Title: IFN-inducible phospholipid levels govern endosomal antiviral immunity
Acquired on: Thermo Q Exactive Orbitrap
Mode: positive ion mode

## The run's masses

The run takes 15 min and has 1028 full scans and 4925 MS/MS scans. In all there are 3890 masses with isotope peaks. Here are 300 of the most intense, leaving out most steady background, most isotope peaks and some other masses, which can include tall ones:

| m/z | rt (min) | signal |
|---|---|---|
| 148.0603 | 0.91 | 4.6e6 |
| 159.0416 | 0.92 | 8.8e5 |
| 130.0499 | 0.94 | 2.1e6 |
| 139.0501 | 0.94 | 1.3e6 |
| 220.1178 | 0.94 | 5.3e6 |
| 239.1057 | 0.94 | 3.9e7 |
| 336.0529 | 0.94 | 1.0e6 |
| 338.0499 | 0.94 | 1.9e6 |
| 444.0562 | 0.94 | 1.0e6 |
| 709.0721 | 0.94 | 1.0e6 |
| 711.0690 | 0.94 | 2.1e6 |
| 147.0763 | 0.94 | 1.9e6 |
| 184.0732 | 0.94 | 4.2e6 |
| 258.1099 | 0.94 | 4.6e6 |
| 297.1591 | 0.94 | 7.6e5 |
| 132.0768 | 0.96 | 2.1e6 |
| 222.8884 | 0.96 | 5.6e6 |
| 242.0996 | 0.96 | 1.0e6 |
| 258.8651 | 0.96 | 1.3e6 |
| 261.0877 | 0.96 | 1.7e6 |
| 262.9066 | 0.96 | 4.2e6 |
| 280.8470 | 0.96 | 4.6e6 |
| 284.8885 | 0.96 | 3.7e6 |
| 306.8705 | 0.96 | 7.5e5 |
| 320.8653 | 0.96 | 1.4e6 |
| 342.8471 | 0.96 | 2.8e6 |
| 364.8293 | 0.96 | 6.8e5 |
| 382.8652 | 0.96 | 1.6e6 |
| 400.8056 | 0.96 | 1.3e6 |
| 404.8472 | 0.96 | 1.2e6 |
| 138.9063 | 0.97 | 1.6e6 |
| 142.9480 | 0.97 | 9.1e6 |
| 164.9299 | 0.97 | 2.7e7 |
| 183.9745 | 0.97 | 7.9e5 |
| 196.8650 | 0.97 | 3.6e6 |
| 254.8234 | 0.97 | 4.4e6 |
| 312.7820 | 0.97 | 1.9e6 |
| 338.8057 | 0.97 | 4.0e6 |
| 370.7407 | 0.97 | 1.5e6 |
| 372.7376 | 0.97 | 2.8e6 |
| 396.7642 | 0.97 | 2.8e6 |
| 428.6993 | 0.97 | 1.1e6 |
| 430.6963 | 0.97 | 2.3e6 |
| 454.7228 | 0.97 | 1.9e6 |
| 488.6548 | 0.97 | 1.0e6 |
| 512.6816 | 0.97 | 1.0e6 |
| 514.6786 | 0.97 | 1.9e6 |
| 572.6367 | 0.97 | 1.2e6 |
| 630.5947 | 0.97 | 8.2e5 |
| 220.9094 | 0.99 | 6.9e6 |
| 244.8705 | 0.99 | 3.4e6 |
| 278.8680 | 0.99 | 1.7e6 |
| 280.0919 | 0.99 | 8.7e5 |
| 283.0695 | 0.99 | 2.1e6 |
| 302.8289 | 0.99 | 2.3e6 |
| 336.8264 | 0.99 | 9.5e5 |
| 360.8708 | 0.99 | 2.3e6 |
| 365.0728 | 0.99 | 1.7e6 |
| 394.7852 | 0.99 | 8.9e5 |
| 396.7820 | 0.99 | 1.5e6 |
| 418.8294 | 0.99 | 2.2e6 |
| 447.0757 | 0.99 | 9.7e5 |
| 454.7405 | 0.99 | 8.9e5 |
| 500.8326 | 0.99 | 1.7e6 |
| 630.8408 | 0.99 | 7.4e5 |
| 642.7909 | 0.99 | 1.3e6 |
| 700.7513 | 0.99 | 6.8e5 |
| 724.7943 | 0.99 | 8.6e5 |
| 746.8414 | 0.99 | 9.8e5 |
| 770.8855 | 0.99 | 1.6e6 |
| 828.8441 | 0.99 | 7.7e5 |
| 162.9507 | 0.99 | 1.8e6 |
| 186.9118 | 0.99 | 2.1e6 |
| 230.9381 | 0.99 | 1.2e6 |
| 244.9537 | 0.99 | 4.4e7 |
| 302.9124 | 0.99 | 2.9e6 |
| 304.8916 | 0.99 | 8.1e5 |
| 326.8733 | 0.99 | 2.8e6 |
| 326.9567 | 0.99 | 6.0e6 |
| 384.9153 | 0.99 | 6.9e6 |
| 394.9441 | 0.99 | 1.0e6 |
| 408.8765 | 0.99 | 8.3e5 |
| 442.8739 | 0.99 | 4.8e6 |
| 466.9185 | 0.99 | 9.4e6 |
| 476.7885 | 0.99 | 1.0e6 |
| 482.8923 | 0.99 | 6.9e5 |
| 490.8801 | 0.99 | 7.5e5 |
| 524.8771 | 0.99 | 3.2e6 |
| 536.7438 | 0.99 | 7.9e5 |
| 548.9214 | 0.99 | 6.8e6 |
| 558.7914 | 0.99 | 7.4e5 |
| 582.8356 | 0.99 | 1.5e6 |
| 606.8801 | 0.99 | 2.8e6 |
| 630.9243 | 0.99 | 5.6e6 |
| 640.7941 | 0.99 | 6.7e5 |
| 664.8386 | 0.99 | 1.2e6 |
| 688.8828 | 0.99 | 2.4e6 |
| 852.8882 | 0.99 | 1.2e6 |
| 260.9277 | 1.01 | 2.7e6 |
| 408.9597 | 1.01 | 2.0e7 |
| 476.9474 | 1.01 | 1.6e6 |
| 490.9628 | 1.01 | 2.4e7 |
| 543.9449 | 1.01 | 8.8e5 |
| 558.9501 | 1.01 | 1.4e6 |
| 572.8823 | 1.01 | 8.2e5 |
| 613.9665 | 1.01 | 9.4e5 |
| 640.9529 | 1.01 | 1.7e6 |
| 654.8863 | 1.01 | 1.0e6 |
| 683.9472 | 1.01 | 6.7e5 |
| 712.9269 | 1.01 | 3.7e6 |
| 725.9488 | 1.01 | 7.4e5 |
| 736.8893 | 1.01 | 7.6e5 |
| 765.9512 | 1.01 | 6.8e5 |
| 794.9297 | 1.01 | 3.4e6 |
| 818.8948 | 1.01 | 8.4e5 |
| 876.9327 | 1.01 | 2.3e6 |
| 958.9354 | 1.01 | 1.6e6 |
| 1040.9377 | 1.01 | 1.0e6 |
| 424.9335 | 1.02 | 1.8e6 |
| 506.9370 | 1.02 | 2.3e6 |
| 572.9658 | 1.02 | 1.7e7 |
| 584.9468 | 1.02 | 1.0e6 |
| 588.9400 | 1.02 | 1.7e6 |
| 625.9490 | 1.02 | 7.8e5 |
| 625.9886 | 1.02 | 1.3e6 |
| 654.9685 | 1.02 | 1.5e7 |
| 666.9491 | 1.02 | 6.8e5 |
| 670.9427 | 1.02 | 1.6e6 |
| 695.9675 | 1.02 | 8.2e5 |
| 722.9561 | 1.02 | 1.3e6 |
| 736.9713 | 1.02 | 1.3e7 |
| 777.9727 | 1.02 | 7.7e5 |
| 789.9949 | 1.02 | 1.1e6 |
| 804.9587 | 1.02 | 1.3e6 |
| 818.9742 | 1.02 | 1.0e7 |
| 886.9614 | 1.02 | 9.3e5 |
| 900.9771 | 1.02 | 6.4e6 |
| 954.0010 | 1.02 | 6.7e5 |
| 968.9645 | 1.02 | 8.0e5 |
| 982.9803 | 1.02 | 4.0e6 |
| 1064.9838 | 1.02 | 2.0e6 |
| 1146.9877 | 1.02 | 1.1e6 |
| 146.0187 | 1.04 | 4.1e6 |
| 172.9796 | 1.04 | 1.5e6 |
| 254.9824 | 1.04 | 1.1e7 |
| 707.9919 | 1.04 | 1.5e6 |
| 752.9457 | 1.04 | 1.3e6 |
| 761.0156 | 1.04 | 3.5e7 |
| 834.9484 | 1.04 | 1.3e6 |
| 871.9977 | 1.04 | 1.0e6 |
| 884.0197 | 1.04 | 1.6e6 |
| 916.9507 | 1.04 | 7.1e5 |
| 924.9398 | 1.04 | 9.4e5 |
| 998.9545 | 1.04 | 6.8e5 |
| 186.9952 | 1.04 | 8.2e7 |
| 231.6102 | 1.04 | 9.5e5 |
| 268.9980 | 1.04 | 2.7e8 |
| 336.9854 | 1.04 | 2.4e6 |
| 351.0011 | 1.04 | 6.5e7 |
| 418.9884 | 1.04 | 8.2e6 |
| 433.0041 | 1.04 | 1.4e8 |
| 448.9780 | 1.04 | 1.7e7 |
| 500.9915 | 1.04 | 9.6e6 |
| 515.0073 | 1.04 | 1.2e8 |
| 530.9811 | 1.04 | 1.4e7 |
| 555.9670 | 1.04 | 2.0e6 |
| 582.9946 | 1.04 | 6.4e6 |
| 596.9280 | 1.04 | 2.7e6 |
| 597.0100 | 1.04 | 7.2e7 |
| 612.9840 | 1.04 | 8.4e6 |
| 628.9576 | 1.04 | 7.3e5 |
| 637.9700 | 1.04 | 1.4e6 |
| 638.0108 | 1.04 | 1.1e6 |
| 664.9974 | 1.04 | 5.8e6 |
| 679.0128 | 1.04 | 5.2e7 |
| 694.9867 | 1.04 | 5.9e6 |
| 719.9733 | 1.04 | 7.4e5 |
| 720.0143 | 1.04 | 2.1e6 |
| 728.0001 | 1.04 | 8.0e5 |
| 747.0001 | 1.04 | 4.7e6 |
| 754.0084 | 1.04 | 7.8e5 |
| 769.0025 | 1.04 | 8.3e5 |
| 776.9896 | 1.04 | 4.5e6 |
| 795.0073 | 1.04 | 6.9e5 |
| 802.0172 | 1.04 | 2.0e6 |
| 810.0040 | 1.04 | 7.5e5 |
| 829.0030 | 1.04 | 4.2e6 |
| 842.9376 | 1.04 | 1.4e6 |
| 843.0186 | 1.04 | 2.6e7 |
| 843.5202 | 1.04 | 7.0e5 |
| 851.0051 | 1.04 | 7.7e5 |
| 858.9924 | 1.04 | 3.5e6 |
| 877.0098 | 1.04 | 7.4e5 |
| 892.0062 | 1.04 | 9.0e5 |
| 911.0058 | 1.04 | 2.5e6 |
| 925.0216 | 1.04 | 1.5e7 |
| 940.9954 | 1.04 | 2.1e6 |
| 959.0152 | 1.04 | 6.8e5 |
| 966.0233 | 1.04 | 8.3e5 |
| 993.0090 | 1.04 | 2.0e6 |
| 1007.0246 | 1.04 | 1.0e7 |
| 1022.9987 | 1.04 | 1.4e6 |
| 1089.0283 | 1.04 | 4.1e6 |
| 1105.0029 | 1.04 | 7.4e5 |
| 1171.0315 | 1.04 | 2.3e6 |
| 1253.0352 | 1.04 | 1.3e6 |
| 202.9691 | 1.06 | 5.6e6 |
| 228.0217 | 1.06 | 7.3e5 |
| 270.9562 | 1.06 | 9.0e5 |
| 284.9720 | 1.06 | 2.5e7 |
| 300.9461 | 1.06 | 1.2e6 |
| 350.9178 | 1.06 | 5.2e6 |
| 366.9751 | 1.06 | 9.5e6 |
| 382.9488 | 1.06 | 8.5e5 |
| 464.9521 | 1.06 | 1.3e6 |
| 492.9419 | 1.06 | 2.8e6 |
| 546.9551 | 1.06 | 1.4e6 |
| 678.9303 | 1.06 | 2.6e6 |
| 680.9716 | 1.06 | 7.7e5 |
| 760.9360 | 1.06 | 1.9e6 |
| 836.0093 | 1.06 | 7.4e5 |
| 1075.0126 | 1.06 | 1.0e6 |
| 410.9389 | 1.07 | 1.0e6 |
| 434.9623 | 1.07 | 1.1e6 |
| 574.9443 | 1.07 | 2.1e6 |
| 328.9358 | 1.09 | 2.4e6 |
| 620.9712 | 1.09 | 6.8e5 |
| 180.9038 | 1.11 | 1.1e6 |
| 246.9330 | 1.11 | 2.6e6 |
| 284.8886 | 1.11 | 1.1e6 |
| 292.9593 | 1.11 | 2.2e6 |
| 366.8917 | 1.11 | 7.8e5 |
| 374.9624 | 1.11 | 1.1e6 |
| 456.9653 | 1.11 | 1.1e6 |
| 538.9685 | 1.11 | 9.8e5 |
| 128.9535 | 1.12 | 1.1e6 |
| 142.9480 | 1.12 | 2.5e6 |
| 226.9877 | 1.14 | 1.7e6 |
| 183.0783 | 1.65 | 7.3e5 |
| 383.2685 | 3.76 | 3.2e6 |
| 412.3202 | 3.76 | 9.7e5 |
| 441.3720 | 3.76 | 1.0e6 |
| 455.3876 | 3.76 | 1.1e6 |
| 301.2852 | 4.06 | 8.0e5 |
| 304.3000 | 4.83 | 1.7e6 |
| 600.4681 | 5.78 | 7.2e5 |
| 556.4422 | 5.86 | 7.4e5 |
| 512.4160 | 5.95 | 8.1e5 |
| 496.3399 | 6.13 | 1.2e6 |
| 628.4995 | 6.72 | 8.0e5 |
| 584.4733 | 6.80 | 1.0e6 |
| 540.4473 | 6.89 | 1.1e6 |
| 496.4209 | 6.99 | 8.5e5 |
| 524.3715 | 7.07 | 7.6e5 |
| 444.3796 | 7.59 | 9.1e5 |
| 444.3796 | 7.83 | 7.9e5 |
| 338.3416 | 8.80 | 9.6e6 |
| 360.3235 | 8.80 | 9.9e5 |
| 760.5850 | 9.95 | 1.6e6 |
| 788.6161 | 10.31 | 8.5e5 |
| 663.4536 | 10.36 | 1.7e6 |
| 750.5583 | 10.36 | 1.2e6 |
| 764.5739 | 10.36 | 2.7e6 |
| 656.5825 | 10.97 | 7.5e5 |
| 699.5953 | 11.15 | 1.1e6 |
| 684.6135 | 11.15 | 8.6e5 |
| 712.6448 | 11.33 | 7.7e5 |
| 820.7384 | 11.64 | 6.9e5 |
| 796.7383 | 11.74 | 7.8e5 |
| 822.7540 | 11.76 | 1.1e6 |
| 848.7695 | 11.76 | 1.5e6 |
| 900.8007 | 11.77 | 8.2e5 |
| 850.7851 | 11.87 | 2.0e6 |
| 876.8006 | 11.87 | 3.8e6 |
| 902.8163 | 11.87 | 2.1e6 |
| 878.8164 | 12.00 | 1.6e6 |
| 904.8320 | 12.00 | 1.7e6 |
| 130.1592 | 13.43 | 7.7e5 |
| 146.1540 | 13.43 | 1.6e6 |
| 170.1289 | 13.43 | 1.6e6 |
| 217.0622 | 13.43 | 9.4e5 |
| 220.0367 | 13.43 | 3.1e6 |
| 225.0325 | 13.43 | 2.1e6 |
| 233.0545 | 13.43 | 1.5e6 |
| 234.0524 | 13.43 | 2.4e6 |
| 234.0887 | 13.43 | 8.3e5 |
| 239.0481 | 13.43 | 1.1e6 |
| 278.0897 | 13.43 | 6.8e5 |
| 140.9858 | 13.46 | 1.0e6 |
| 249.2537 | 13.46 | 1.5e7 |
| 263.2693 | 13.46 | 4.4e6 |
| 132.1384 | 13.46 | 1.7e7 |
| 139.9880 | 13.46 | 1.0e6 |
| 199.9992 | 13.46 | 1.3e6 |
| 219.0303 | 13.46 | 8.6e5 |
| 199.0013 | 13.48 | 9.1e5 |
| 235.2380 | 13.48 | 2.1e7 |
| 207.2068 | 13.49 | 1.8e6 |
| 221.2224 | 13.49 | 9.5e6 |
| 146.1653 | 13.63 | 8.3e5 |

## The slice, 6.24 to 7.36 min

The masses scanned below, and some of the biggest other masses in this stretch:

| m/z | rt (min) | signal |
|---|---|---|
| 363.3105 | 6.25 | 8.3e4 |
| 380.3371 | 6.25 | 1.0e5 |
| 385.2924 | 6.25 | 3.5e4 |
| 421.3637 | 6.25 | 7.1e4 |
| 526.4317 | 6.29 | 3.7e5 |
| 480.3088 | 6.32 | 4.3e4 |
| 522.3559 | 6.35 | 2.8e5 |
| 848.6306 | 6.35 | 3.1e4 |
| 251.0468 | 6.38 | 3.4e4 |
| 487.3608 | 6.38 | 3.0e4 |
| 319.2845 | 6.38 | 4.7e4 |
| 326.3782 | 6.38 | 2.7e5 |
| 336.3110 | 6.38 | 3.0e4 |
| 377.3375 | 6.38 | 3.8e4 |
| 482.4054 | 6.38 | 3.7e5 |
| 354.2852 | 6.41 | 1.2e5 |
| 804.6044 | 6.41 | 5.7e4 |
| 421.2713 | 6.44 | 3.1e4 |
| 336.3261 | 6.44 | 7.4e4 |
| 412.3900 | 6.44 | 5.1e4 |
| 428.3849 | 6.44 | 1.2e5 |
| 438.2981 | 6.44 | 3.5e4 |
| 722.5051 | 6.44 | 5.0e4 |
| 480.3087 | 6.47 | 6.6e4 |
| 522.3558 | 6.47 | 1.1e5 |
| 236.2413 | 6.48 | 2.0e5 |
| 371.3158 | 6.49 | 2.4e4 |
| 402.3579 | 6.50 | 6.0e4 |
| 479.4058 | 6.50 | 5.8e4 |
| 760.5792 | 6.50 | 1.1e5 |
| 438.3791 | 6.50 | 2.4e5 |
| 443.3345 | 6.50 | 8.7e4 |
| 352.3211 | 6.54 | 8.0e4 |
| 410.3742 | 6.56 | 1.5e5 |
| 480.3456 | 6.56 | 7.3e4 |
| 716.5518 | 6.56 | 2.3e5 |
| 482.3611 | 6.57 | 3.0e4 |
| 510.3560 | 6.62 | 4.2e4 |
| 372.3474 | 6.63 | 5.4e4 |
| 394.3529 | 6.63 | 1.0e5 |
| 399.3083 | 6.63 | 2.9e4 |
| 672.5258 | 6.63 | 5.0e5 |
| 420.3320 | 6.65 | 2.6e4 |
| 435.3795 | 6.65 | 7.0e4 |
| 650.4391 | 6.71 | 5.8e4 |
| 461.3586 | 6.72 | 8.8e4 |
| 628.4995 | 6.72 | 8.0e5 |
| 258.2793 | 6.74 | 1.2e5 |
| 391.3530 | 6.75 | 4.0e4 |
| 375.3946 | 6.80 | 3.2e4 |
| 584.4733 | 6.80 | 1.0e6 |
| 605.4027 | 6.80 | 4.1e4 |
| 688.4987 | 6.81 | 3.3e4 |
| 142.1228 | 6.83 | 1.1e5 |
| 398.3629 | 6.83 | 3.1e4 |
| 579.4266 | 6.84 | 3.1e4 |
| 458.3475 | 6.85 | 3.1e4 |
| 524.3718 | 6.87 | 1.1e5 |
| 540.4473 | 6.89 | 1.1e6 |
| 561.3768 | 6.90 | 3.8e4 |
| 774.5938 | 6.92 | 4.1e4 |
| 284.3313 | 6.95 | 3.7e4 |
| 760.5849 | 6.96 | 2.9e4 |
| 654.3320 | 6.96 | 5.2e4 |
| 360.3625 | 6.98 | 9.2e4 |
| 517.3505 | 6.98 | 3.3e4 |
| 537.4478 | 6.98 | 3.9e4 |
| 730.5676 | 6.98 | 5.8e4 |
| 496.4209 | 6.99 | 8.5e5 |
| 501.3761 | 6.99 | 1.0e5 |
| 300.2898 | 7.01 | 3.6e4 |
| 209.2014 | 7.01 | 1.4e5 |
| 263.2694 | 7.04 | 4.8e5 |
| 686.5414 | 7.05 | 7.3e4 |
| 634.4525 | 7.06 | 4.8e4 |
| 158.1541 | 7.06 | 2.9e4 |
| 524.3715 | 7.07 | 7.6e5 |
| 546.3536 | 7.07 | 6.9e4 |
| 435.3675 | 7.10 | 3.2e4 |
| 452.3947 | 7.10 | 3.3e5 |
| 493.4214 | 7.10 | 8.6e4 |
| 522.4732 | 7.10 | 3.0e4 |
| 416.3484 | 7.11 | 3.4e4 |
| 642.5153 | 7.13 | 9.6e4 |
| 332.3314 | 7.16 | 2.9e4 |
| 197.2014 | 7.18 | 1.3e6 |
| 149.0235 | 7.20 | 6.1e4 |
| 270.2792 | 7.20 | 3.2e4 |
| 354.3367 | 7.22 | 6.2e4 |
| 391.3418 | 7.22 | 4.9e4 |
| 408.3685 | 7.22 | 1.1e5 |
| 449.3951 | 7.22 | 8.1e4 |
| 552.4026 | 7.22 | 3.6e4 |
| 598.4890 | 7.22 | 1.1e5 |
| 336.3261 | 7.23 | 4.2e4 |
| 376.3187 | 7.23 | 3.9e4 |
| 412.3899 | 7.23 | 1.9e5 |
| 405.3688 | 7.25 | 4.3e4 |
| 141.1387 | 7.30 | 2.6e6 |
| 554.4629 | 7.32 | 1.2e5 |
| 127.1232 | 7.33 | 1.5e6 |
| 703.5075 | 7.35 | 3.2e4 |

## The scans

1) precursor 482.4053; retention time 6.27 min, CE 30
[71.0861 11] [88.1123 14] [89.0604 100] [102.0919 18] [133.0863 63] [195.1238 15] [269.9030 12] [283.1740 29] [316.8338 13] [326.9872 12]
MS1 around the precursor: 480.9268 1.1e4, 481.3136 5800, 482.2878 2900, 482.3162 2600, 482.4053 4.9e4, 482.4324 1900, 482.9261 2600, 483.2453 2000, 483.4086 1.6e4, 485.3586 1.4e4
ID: C25H56NO7+; most likely C25H52O7 as [M+NH4]+. No structure assigned. Likely class: Organooxygen compounds.
Structure candidates for C25H52O7 [M+NH4]+, most likely first: CCCCCCCCCCCCCOCCOCCOCCOCCOCCOCCO, p=28%; CCCCCCCCCCCC(C)OCCOCCOCCOCCOCCOCCO (in silico), p=6%; other, p=66%
Assigned peaks: 71.0861 = C5H11+; 195.1238 = C8H19O5+

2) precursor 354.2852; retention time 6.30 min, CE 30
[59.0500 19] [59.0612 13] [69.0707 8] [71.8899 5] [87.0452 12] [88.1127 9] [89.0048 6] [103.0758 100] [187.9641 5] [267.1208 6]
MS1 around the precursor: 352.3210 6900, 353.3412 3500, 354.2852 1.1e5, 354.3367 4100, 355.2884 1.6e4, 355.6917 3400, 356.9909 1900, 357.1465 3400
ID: C17H40NO6+; most likely C17H36O6 as [M+NH4]+. No structure assigned. Likely class: Organooxygen compounds. A better scan would help confirm this.
Structure candidates for C17H36O6 [M+NH4]+, most likely first: CCCCOCCOCCOCOCCOCCOCCCC, p=38%; other, p=62%
Assigned peaks: 59.0500 = C3H7O+; 69.0707 = C5H9+; 87.0452 = C4H7O2+; 103.0758 = C5H11O2+

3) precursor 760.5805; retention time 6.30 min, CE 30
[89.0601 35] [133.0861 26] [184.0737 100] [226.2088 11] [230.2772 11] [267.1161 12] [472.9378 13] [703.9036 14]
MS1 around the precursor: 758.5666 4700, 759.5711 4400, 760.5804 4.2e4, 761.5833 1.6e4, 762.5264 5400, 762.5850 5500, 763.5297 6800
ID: Low-mass fragments fit 133.0861 C6H13O3+, 89.0601 C4H9O2+. Possible markers: 133.0861 (polyethylene glycol unit), 89.0601 (polyethylene glycol unit). No formula scored well. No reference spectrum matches.

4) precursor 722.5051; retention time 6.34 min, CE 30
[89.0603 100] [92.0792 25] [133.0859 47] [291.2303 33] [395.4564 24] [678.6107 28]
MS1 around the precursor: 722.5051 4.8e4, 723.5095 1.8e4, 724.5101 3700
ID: Ion formula probably C37H72NO12+. This spectrum alone may not be enough to confirm it.
Structure candidates for C37H68O12 [M+NH4]+, most likely first: CCCCCCCCCc1ccc(OCCOCCOCCOCCOCCOCCOCCOCCOCCOCCOCCO)cc1, p=14%; other, p=86%
Assigned peaks: 89.0603 = C4H9O2+; 133.0859 = C6H13O3+

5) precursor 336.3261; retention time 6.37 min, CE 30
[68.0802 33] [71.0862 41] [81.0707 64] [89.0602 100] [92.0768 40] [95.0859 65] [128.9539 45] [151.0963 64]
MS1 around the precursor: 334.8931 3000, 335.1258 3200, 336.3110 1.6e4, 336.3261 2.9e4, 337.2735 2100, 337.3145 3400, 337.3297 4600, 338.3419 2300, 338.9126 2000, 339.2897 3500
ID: Ion formula probably C22H42NO+. This spectrum alone may not be enough to confirm it. Some main peaks are unassigned, so the spectrum may be mixed.

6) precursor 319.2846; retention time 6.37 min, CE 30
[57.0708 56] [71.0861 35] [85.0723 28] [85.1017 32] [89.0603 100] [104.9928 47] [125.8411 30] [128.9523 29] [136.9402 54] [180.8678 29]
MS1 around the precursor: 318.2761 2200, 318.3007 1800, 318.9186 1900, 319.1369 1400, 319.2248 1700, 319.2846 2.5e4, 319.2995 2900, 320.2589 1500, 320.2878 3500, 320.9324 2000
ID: C18H39O4+; most likely C18H38O4 as [M+H]+. No structure assigned. Some main peaks are unassigned, so the spectrum may be mixed.

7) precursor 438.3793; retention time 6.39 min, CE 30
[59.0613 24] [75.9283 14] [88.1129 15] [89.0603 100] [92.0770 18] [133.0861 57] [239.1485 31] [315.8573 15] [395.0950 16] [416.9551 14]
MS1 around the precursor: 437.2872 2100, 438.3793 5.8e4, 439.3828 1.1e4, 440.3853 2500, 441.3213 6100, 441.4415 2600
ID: [M+NH4]+ of C23H48O6; a weak lead is 2-[2-[2-[2-(2-tridecoxyethoxy)ethoxy]ethoxy]ethoxy]ethanol, CCCCCCCCCCCCCOCCOCCOCCOCCOCCO or something close to it. Likely class: Organooxygen compounds.
Structure candidates for C23H48O6 [M+NH4]+, most likely first: 2-[2-[2-[2-(2-tridecoxyethoxy)ethoxy]ethoxy]ethoxy]ethanol, CCCCCCCCCCCCCOCCOCCOCCOCCOCCO, p=36%; other, p=64%

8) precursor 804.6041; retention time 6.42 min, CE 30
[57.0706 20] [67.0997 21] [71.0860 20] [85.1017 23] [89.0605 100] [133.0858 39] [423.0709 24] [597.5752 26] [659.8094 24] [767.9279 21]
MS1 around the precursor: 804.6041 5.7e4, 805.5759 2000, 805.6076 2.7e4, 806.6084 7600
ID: Low-mass fragments fit 89.0605 C4H9O2+, 85.1017 C6H13+, 71.0860 C5H11+, 57.0706 C4H9+. Possible markers: 89.0605 (polyethylene glycol unit). No formula scored well. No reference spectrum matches.

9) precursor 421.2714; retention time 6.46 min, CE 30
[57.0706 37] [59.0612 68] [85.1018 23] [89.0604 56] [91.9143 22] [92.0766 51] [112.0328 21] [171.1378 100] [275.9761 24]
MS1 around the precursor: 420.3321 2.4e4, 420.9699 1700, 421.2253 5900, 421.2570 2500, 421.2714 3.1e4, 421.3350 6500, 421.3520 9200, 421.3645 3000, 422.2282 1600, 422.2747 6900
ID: Low-mass fragments fit 89.0604 C4H9O2+, 85.1018 C6H13+. Possible markers: 89.0604 (polyethylene glycol unit). No formula scored well. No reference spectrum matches.

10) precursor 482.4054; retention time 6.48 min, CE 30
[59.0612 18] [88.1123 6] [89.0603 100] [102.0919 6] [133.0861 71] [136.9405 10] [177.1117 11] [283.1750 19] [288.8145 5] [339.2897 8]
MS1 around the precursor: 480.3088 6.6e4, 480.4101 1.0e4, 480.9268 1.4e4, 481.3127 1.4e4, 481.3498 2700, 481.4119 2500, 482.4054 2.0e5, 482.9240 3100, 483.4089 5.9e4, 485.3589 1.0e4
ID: C25H56NO7+; most likely C25H52O7 as [M+NH4]+. No structure assigned. Likely class: Organooxygen compounds.
Structure candidates for C25H52O7 [M+NH4]+, most likely first: CCCCCCCCCCCCCOCCOCCOCCOCCOCCOCCO, p=28%; CCCCCCCCCCCC(C)OCCOCCOCCOCCOCCOCCO (in silico), p=6%; other, p=66%

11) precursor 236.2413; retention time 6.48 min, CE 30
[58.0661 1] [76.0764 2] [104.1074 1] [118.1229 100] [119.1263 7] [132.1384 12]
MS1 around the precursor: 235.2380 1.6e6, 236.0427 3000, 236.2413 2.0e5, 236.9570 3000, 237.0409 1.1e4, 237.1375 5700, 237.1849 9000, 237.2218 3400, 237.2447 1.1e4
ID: No formula scored well. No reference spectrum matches.

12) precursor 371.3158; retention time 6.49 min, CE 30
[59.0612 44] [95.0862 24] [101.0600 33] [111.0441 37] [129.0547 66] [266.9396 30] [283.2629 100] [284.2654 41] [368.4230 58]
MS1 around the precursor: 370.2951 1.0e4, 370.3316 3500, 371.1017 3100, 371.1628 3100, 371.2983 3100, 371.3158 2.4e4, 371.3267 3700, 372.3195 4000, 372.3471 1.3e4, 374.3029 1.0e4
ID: Ion formula probably C22H43O4+.

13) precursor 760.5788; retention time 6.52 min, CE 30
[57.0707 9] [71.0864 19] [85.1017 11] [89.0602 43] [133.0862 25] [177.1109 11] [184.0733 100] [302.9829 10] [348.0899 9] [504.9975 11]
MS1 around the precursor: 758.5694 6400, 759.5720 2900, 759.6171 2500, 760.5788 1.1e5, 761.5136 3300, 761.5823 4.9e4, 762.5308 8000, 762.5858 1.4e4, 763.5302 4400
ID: Low-mass fragments fit 133.0862 C6H13O3+, 89.0602 C4H9O2+, 85.1017 C6H13+. Possible markers: 133.0862 (polyethylene glycol unit), 89.0602 (polyethylene glycol unit). No formula scored well. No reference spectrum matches.

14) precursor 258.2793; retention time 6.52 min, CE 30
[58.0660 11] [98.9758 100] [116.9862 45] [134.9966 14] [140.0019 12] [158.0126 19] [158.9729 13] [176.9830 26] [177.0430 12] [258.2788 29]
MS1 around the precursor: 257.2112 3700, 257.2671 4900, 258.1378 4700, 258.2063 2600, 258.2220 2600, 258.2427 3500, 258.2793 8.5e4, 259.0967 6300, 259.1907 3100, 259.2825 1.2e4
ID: Ion formula probably C16H36NO+. Possibly formed in the source. Some main peaks are unassigned, so the spectrum may be mixed.

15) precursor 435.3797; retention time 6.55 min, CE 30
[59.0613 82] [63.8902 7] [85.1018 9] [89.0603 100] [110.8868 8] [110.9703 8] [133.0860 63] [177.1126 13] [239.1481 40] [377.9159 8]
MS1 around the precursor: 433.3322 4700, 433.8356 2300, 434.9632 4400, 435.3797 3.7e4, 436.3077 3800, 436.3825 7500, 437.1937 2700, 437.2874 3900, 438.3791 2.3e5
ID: Composition C23H51N2O5+; not identified further. Another ion of the same compound would help confirm this.
Assigned peaks: 59.0613 = C2H7N2+; 85.1018 = C6H13+

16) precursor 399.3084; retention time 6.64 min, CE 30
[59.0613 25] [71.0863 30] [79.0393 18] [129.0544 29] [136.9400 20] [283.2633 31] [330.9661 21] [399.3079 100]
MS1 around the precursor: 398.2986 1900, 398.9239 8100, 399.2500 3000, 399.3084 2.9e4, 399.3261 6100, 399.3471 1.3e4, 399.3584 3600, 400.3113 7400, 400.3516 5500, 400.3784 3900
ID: Composition C21H44NaO5+; not identified further. Another ion of the same compound would help confirm this. The spectrum may be mixed.

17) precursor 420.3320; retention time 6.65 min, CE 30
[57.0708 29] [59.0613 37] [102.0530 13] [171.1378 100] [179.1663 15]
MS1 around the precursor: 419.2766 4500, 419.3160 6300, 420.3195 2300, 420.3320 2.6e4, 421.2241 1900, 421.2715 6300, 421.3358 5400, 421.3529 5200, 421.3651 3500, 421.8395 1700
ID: C22H46NO6+; most likely C22H42O6 as [M+NH4]+. No structure assigned. A better scan would help confirm this.
Structure candidates for C22H42O6 [M+NH4]+, most likely first: Triethylene glycol bis(2-ethylhexanoate), CCCCC(CC)C(=O)OCCOCCOCCOC(=O)C(CC)CCCC, p=27%; 2-[2-(2-octanoyloxyethoxy)ethoxy]ethyl octanoate, CCCCCCCC(=O)OCCOCCOCCOC(=O)CCCCCCC, p=4%; other, p=69%
Assigned peaks: 57.0708 = C4H9+; 171.1378 = C10H19O2+

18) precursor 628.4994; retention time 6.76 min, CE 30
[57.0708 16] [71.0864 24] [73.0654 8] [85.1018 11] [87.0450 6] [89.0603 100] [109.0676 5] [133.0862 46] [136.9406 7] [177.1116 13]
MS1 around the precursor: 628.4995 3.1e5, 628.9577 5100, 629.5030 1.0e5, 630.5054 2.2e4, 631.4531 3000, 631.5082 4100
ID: C32H70NO10+; most likely C32H66O10 as [M+NH4]+. No structure assigned. Likely class: Organooxygen compounds.
Structure candidates for C32H66O10 [M+NH4]+, most likely first: CCCCCCCCCCCCCCOCCOCCOCCOCCOCCOCCOCCOCCOCCO, p=50%; other, p=50%
Assigned peaks: 57.0708 = C4H9+; 71.0864 = C5H11+; 73.0654 = C4H9O+; 85.1018 = C6H13+; 87.0450 = C4H7O2+; 89.0603 = C4H9O2+; 133.0862 = C6H13O3+

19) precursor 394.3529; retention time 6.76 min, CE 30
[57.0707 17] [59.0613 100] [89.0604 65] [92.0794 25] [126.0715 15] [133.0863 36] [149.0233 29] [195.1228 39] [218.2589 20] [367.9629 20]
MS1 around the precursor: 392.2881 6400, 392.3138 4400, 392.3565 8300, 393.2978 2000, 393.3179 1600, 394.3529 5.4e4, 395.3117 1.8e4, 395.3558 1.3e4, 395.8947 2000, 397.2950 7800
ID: Ion formula probably C21H48NO5+. This spectrum alone may not be enough to confirm it.

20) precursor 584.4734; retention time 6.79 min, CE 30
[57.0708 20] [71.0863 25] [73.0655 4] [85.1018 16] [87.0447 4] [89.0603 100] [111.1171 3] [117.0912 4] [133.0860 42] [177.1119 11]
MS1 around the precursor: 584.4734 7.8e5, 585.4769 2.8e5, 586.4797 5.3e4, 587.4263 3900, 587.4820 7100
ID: [M+NH4]+ of C30H62O9; a weak lead is CCCCCCCCCCCCCCOCCOCCOCCOCCOCCOCCOCCOCCO or something close to it. Likely class: Organooxygen compounds.
Assigned peaks: 57.0708 = C4H9+; 71.0863 = C5H11+; 73.0655 = C4H9O+; 85.1018 = C6H13+; 87.0447 = C4H7O2+; 89.0603 = C4H9O2+; 133.0860 = C6H13O3+; 177.1119 = C8H17O4+

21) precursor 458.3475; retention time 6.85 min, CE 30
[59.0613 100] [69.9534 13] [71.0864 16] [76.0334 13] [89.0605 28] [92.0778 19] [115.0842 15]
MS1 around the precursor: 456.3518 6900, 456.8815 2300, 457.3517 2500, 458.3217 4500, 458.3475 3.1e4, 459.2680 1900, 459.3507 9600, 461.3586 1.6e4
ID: Ion formula probably C25H48NO6+. A better scan would help confirm this. Some main peaks are unassigned, so the spectrum may be mixed.

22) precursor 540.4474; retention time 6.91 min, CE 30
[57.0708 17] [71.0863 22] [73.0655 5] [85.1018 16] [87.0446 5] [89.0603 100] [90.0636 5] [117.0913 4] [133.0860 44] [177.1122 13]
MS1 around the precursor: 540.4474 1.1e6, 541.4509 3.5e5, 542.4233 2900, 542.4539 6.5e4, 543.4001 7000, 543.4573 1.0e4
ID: [M+NH4]+ of C28H58O8; a weak lead is CCCCCCCCCCCCCCOCCOCCOCCOCCOCCOCCOCCO or something close to it. Likely class: Organooxygen compounds.
Assigned peaks: 57.0708 = C4H9+; 71.0863 = C5H11+; 73.0655 = C4H9O+; 85.1018 = C6H13+; 87.0446 = C4H7O2+; 117.0913 = C6H13O2+

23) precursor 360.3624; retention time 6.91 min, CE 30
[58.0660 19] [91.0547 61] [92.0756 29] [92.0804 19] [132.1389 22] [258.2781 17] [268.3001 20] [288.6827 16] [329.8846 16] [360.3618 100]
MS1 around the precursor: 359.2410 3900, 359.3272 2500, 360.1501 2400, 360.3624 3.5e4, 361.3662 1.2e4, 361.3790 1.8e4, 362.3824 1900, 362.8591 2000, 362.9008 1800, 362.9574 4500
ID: Low-mass fragments fit 132.1389 C7H18NO+, 91.0547 C7H7+. Possible markers: 91.0547 (benzyl or tropylium). No formula scored well. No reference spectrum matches.

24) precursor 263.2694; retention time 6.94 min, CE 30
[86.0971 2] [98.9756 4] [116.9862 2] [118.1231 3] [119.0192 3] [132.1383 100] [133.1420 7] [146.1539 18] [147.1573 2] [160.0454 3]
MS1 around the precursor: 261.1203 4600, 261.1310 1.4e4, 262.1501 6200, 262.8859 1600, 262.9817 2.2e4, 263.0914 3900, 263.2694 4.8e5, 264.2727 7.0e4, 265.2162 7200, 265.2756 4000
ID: C14H35N2O2+; most likely C7H17NO as [2M+H]+. No structure assigned. Likely class: Organonitrogen compounds. Another ion of the same compound would help confirm this.
Assigned peaks: 132.1383 = C7H18NO+; 146.1539 = C8H20NO+

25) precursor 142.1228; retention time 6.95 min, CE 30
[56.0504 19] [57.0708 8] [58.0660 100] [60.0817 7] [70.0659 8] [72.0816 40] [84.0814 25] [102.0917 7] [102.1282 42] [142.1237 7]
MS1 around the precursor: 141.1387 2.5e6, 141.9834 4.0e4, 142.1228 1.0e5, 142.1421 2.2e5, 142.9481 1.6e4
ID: C8H16NO+; most likely C8H15NO as [M+H]+. No structure assigned. The spectrum may be mixed.
Assigned peaks: 56.0504 = C3H6N+; 57.0708 = C4H9+; 58.0660 = C3H8N+; 60.0817 = C3H10N+; 70.0659 = C4H8N+; 72.0816 = C4H10N+; 84.0814 = C5H10N+; 102.0917 = C5H12NO+; 142.1237 = C8H16NO+ (precursor)

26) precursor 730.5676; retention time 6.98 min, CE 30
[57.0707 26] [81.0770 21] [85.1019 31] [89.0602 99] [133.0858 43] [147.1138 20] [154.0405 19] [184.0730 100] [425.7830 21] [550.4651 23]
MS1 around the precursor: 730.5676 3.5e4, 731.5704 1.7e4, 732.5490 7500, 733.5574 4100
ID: Low-mass fragments fit 147.1138 C6H15N2O2+, 89.0602 C4H9O2+, 85.1019 C6H13+. Possible markers: 89.0602 (polyethylene glycol unit). No formula scored well. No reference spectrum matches.

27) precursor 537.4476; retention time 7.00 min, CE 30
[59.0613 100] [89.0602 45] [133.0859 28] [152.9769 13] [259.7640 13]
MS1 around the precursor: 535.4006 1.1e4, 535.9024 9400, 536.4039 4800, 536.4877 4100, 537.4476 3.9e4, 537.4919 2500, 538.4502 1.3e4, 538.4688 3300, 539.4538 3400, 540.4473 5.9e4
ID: Ion formula probably C28H61N2O7+. Another ion of the same compound would help confirm this.
Assigned peaks: 59.0613 = C2H7N2+

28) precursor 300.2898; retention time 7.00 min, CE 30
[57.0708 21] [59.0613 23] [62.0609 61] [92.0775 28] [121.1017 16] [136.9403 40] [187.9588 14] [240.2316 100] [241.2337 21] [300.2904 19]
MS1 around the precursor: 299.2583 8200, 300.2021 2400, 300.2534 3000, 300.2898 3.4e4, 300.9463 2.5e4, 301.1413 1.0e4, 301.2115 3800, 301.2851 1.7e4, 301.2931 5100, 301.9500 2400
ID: Composition C18H38NO2+; not identified further. The spectrum may be mixed.

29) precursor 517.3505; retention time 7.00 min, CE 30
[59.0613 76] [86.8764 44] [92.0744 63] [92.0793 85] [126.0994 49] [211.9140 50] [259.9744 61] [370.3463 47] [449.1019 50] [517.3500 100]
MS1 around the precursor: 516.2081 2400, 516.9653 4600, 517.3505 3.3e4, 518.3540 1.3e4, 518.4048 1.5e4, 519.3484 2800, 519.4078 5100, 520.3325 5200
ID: Composition C26H54KO7+; not identified further. Another ion of the same compound would help confirm this. Some main peaks are unassigned, so the spectrum may be mixed.

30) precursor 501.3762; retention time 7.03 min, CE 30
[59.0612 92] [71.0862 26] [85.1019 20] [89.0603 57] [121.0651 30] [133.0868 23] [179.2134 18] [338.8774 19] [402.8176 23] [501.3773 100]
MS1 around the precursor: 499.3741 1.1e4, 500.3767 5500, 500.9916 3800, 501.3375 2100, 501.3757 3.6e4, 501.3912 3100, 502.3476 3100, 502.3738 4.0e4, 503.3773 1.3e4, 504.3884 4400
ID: Appears at about the same time as scan 29, and the two masses fit one molecule, C26H54O7, as [M+K]+ there and [M+Na]+ here. So this ion is probably C26H54NaO7+.

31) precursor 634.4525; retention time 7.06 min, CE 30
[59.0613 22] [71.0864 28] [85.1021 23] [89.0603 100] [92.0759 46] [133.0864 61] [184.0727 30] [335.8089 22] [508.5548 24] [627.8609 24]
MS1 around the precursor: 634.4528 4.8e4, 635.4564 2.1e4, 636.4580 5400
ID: [M+NH4]+ of C33H60O10: Nonoxynol-9, CCCCCCCCCc1ccc(OCCOCCOCCOCCOCCOCCOCCOCCOCCO)cc1, or an isomer much like it.

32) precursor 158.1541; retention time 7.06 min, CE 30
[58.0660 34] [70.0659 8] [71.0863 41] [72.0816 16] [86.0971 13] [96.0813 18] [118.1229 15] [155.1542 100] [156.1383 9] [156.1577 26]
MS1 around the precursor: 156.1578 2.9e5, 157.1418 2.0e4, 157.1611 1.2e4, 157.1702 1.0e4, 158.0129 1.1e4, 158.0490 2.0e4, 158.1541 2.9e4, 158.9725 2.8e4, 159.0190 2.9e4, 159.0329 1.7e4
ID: C9H20NO+; most likely C9H19NO as [M+H]+. No structure assigned. The spectrum may be mixed.
Assigned peaks: 58.0660 = C3H8N+; 70.0659 = C4H8N+; 71.0863 = C5H11+; 72.0816 = C4H10N+; 86.0971 = C5H12N+; 96.0813 = C6H10N+; 118.1229 = C6H16NO+

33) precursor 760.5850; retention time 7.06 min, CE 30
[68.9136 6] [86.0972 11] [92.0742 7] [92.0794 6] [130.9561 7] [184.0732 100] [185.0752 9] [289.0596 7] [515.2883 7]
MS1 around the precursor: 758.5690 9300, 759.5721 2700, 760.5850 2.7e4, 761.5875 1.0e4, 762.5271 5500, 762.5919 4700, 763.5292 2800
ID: PC 34:1, C42H82NO8P, [M+H]+; phosphatidylcholine by its class-specific fragments.
Assigned peaks: 86.0972 = C5H12N+; 184.0732 = C5H15NO4P+

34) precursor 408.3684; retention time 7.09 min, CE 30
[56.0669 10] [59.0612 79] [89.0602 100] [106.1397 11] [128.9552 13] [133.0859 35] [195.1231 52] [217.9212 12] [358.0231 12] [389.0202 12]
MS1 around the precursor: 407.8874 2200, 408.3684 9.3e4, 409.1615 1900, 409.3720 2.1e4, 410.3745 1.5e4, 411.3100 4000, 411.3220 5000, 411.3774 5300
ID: Ion formula probably C22H50NO5+.
Structure candidates for C22H46O5 [M+NH4]+, most likely first: 2-[2-[2-(2-tetradecoxyethoxy)ethoxy]ethoxy]ethanol, CCCCCCCCCCCCCCOCCOCCOCCOCCO, p=26%; other, p=74%
Assigned peaks: 195.1231 = C8H19O5+

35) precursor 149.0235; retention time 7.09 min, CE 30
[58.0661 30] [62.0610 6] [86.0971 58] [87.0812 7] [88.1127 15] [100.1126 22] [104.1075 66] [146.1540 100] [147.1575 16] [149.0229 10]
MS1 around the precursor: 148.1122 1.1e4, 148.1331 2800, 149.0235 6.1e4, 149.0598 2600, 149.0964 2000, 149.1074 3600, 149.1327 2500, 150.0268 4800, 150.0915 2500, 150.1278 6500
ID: No formula scored well. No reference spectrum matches.

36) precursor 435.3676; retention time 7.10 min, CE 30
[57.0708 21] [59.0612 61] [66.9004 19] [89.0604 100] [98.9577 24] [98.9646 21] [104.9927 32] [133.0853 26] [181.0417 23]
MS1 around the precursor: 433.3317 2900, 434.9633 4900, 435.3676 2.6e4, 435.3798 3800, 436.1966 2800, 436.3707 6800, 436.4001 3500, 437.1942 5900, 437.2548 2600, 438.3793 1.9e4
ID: Ion formula probably C24H51O6+. Another ion of the same compound would help confirm this. Some main peaks are unassigned, so the spectrum may be mixed.

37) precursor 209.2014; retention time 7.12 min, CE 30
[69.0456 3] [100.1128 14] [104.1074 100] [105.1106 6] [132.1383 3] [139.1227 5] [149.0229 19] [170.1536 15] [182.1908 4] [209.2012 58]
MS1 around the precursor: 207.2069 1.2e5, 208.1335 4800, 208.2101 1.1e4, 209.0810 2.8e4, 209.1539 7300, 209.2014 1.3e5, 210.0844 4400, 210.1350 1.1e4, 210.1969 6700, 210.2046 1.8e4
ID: Ion formula probably C13H25N2+. This spectrum alone may not be enough to confirm it. Some main peaks are unassigned, so the spectrum may be mixed.

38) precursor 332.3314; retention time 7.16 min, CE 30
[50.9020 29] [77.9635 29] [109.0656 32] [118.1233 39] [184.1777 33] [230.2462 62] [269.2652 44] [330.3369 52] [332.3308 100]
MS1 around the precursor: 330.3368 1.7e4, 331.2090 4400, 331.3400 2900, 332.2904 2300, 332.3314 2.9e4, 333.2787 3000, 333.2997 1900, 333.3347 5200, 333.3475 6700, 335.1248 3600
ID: Composition C23H42N+; not identified further. A better scan would help confirm this. Some main peaks are unassigned, so the spectrum may be mixed.

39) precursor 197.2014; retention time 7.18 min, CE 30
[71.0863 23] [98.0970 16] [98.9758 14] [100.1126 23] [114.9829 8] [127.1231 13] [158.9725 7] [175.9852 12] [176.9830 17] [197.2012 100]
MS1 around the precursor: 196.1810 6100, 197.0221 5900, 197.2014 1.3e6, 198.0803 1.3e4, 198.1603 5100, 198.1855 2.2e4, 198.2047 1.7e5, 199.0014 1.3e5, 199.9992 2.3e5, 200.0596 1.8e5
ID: Ion formula probably C12H25N2+. This spectrum alone may not be enough to confirm it.

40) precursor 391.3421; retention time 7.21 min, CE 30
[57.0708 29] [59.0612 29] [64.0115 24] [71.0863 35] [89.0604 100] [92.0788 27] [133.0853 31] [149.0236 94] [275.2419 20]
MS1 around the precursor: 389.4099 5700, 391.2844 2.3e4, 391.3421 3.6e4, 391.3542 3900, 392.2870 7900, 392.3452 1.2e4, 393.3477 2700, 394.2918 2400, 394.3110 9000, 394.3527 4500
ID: [M+H]+ of C22H46O5; a weak lead is 2-[2-[2-(2-tetradecoxyethoxy)ethoxy]ethoxy]ethanol, CCCCCCCCCCCCCCOCCOCCOCCOCCO or something close to it.

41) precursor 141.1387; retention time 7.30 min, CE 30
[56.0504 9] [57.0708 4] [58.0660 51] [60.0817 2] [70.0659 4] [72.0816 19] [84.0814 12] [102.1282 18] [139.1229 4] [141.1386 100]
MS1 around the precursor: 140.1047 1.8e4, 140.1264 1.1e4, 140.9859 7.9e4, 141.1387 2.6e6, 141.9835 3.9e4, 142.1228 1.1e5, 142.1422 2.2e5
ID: C8H17N2+; most likely C8H16N2 as [M+H]+. No structure assigned.
Assigned peaks: 56.0504 = C3H6N+; 57.0708 = C4H9+; 58.0660 = C3H8N+; 60.0817 = C3H10N+; 70.0659 = C4H8N+; 72.0816 = C4H10N+; 84.0814 = C5H10N+; 102.1282 = C6H16N+; 141.1386 = C8H17N2+ (precursor)

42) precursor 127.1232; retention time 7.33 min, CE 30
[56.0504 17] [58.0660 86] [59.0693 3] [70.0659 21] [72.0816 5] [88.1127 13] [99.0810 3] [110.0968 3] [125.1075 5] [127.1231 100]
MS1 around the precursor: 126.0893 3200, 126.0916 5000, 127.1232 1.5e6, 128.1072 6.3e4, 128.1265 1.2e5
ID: C7H15N2+; most likely C7H14N2 as [M+H]+. No structure assigned.
Assigned peaks: 56.0504 = C3H6N+; 58.0660 = C3H8N+; 70.0659 = C4H8N+; 72.0816 = C4H10N+; 88.1127 = C5H14N+; 127.1231 = C7H15N2+ (precursor)

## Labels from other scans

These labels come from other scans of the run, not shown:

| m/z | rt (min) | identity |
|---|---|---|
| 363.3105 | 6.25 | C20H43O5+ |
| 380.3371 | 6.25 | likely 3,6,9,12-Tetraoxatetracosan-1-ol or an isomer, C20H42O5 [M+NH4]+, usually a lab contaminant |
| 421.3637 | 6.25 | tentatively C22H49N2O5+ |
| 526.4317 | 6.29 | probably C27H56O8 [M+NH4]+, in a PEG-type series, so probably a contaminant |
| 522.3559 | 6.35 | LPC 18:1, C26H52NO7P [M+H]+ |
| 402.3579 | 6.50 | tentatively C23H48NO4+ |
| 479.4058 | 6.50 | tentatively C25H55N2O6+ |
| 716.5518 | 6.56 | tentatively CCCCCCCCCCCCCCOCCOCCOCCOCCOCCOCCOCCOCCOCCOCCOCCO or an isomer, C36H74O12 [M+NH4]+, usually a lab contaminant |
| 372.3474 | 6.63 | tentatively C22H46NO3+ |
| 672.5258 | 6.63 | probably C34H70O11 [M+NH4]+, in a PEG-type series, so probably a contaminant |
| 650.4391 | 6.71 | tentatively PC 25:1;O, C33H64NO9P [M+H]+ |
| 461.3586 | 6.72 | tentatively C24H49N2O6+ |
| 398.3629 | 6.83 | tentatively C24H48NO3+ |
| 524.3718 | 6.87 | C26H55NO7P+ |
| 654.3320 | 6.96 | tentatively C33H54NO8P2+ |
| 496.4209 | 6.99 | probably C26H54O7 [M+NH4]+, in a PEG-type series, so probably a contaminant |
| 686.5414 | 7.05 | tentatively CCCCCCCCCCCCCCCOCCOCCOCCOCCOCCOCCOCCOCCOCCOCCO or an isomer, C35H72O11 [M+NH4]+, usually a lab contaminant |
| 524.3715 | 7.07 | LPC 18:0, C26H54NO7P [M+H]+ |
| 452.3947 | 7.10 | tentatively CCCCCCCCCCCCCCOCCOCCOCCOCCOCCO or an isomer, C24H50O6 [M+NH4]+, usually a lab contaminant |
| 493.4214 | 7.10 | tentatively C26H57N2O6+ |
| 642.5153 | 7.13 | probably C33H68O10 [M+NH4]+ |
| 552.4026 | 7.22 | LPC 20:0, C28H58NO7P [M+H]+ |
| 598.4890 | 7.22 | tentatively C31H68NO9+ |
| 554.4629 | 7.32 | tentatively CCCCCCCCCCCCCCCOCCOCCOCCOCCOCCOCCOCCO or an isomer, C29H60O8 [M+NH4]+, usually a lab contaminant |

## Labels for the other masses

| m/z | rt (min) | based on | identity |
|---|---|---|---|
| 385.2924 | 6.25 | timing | probably [M+Na]+ of the molecule that gives 380.3371 (likely 3,6,9,12-Tetraoxatetracosan-1-ol or an isomer), usually a lab contaminant |
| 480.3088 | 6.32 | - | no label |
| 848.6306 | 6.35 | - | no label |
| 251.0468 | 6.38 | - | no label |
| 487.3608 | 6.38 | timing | probably [M+Na]+ of the molecule that gives 482.4054 (C25H52O7), in a PEG-type series, so probably a contaminant |
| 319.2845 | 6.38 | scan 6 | probably C18H38O4 [M+H]+ (the spectrum may be mixed) |
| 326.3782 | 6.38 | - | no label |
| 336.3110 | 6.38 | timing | probably [M+NH4]+ of the molecule that gives 319.2845 (C18H38O4) |
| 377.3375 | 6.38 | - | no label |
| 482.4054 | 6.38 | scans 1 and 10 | probably C25H52O7 [M+NH4]+, in a PEG-type series, so probably a contaminant |
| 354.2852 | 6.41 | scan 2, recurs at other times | probably C17H36O6 [M+NH4]+ (perhaps background, or a peak's tail) |
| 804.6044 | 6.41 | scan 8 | no label |
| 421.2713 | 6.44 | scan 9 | no label |
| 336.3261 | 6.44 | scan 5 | tentatively C22H42NO+ (the spectrum may be mixed) |
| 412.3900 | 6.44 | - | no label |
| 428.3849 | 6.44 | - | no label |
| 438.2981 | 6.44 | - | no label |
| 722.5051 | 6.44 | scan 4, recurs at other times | tentatively C37H72NO12+ (perhaps background, or a peak's tail) |
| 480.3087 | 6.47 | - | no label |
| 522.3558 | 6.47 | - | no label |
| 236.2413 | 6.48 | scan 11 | no label |
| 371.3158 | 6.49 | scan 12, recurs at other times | tentatively C22H43O4+ (perhaps background, or a peak's tail) |
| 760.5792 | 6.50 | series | probably an ethoxylated polymer, one of a series 44.026 Da apart in neutral mass |
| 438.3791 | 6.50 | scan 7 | tentatively 2-[2-[2-[2-(2-tridecoxyethoxy)ethoxy]ethoxy]ethoxy]ethanol or an isomer, C23H48O6 [M+NH4]+, usually a lab contaminant |
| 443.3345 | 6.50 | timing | probably [M+Na]+ of the molecule that gives 438.3791 (C23H48O6), usually a lab contaminant |
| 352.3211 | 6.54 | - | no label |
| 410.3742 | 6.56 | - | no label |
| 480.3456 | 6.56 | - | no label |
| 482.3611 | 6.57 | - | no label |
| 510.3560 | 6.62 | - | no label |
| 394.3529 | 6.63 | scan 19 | tentatively C21H48NO5+, in a PEG-type series, so probably a contaminant |
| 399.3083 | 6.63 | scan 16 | probably C21H44NaO5+ (the spectrum may be mixed) |
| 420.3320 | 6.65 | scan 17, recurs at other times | probably C22H42O6 [M+NH4]+ (perhaps background, or a peak's tail) |
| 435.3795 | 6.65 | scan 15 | probably C23H51N2O5+ |
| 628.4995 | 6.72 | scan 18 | probably C32H66O10 [M+NH4]+, in a PEG-type series, so probably a contaminant |
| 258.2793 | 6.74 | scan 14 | tentatively C16H36NO+ (the spectrum may be mixed) |
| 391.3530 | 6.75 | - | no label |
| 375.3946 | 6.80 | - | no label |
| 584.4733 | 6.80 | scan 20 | tentatively CCCCCCCCCCCCCCOCCOCCOCCOCCOCCOCCOCCOCCO or an isomer, C30H62O9 [M+NH4]+, usually a lab contaminant |
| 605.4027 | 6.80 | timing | probably [M+K]+ of the molecule that gives 584.4733 (tentatively CCCCCCCCCCCCCCOCCOCCOCCOCCOCCOCCOCCOCCO or an isomer), usually a lab contaminant |
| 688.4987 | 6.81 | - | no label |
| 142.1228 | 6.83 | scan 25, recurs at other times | probably C8H15NO [M+H]+ (the spectrum may be mixed) (perhaps background, or a peak's tail) |
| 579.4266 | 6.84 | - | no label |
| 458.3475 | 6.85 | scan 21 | tentatively C25H48NO6+ (the spectrum may be mixed) |
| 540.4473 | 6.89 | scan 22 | tentatively CCCCCCCCCCCCCCOCCOCCOCCOCCOCCOCCOCCO or an isomer, C28H58O8 [M+NH4]+, usually a lab contaminant |
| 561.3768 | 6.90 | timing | probably [M+K]+ of the molecule that gives 540.4473 (tentatively CCCCCCCCCCCCCCOCCOCCOCCOCCOCCOCCOCCO or an isomer), usually a lab contaminant |
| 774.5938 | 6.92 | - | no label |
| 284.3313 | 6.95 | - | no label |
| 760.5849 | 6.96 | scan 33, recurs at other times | PC 34:1, C42H82NO8P [M+H]+ (perhaps background, or a peak's tail) |
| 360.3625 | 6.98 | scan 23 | no label |
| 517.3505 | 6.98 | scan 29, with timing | probably [M+K]+ of the molecule that gives 496.4209 (C26H54O7), in a PEG-type series, so probably a contaminant |
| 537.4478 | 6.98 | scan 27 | tentatively C28H61N2O7+ |
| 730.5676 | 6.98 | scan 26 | no label |
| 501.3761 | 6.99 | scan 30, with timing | probably [M+Na]+ of the molecule that gives 496.4209 (C26H54O7), in a PEG-type series, so probably a contaminant |
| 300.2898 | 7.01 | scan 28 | probably C18H38NO2+ (the spectrum may be mixed) |
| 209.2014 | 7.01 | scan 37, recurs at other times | tentatively C13H25N2+ (the spectrum may be mixed) (perhaps background, or a peak's tail) |
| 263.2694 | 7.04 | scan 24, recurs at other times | probably C7H17NO [2M+H]+ (perhaps background, or a peak's tail) |
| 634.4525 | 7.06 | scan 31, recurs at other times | likely Nonoxynol-9 or an isomer, C33H60O10 [M+NH4]+, usually a lab contaminant (perhaps background, or a peak's tail) |
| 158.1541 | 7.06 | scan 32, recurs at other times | probably C9H19NO [M+H]+ (the spectrum may be mixed) (perhaps background, or a peak's tail) |
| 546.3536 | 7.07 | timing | probably [M+Na]+ of the molecule that gives 524.3715 (LPC 18:0) |
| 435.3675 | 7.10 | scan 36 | tentatively C24H51O6+ (the spectrum may be mixed) |
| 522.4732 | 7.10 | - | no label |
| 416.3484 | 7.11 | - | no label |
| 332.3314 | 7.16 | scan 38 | probably C23H42N+ (the spectrum may be mixed) |
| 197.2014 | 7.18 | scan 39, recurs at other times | tentatively C12H25N2+ (perhaps background, or a peak's tail) |
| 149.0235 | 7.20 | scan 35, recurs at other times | no label (perhaps background, or a peak's tail) |
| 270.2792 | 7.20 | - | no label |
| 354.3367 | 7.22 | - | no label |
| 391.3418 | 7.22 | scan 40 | tentatively 2-[2-[2-(2-tetradecoxyethoxy)ethoxy]ethoxy]ethanol or an isomer, C22H46O5 [M+H]+, usually a lab contaminant |
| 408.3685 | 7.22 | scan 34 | tentatively C22H50NO5+, in a PEG-type series, so probably a contaminant |
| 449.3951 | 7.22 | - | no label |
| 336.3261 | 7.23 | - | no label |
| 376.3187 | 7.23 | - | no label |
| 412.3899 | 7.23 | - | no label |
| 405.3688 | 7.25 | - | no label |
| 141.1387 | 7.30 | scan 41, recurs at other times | probably C8H16N2 [M+H]+ (perhaps background, or a peak's tail) |
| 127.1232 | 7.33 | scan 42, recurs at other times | probably C7H14N2 [M+H]+ (perhaps background, or a peak's tail) |
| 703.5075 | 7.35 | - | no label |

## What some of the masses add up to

- At 6.25 min, 2 masses probably come from one molecule, likely 3,6,9,12-Tetraoxatetracosan-1-ol or an isomer (C20H42O5), usually a lab contaminant: 380.3371 [M+NH4]+ and 385.2924 [M+Na]+.
- At 6.38 min, 2 masses probably come from one molecule, C25H52O7, in a PEG-type series, so probably a contaminant: 482.4054 [M+NH4]+ and 487.3608 [M+Na]+.
- At 6.38 min, 2 masses probably come from one molecule, C18H38O4: 319.2845 [M+H]+ and 336.3110 [M+NH4]+.
- At 6.50 min, 2 masses probably come from one molecule, tentatively 2-[2-[2-[2-(2-tridecoxyethoxy)ethoxy]ethoxy]ethoxy]ethanol or an isomer (C23H48O6), usually a lab contaminant: 438.3791 [M+NH4]+ and 443.3345 [M+Na]+.
- At 6.80 min, 2 masses probably come from one molecule, tentatively CCCCCCCCCCCCCCOCCOCCOCCOCCOCCOCCOCCOCCO or an isomer (C30H62O9), usually a lab contaminant: 584.4733 [M+NH4]+ and 605.4027 [M+K]+.
- At 6.89 min, 2 masses probably come from one molecule, tentatively CCCCCCCCCCCCCCOCCOCCOCCOCCOCCOCCOCCO or an isomer (C28H58O8), usually a lab contaminant: 540.4473 [M+NH4]+ and 561.3768 [M+K]+.
- At 6.99 min, 3 masses probably come from one molecule, C26H54O7, in a PEG-type series, so probably a contaminant: 496.4209 [M+NH4]+, 501.3761 [M+Na]+ and 517.3505 [M+K]+.
- At 7.07 min, 2 masses probably come from one molecule, LPC 18:0 (C26H54NO7P): 524.3715 [M+H]+ and 546.3536 [M+Na]+.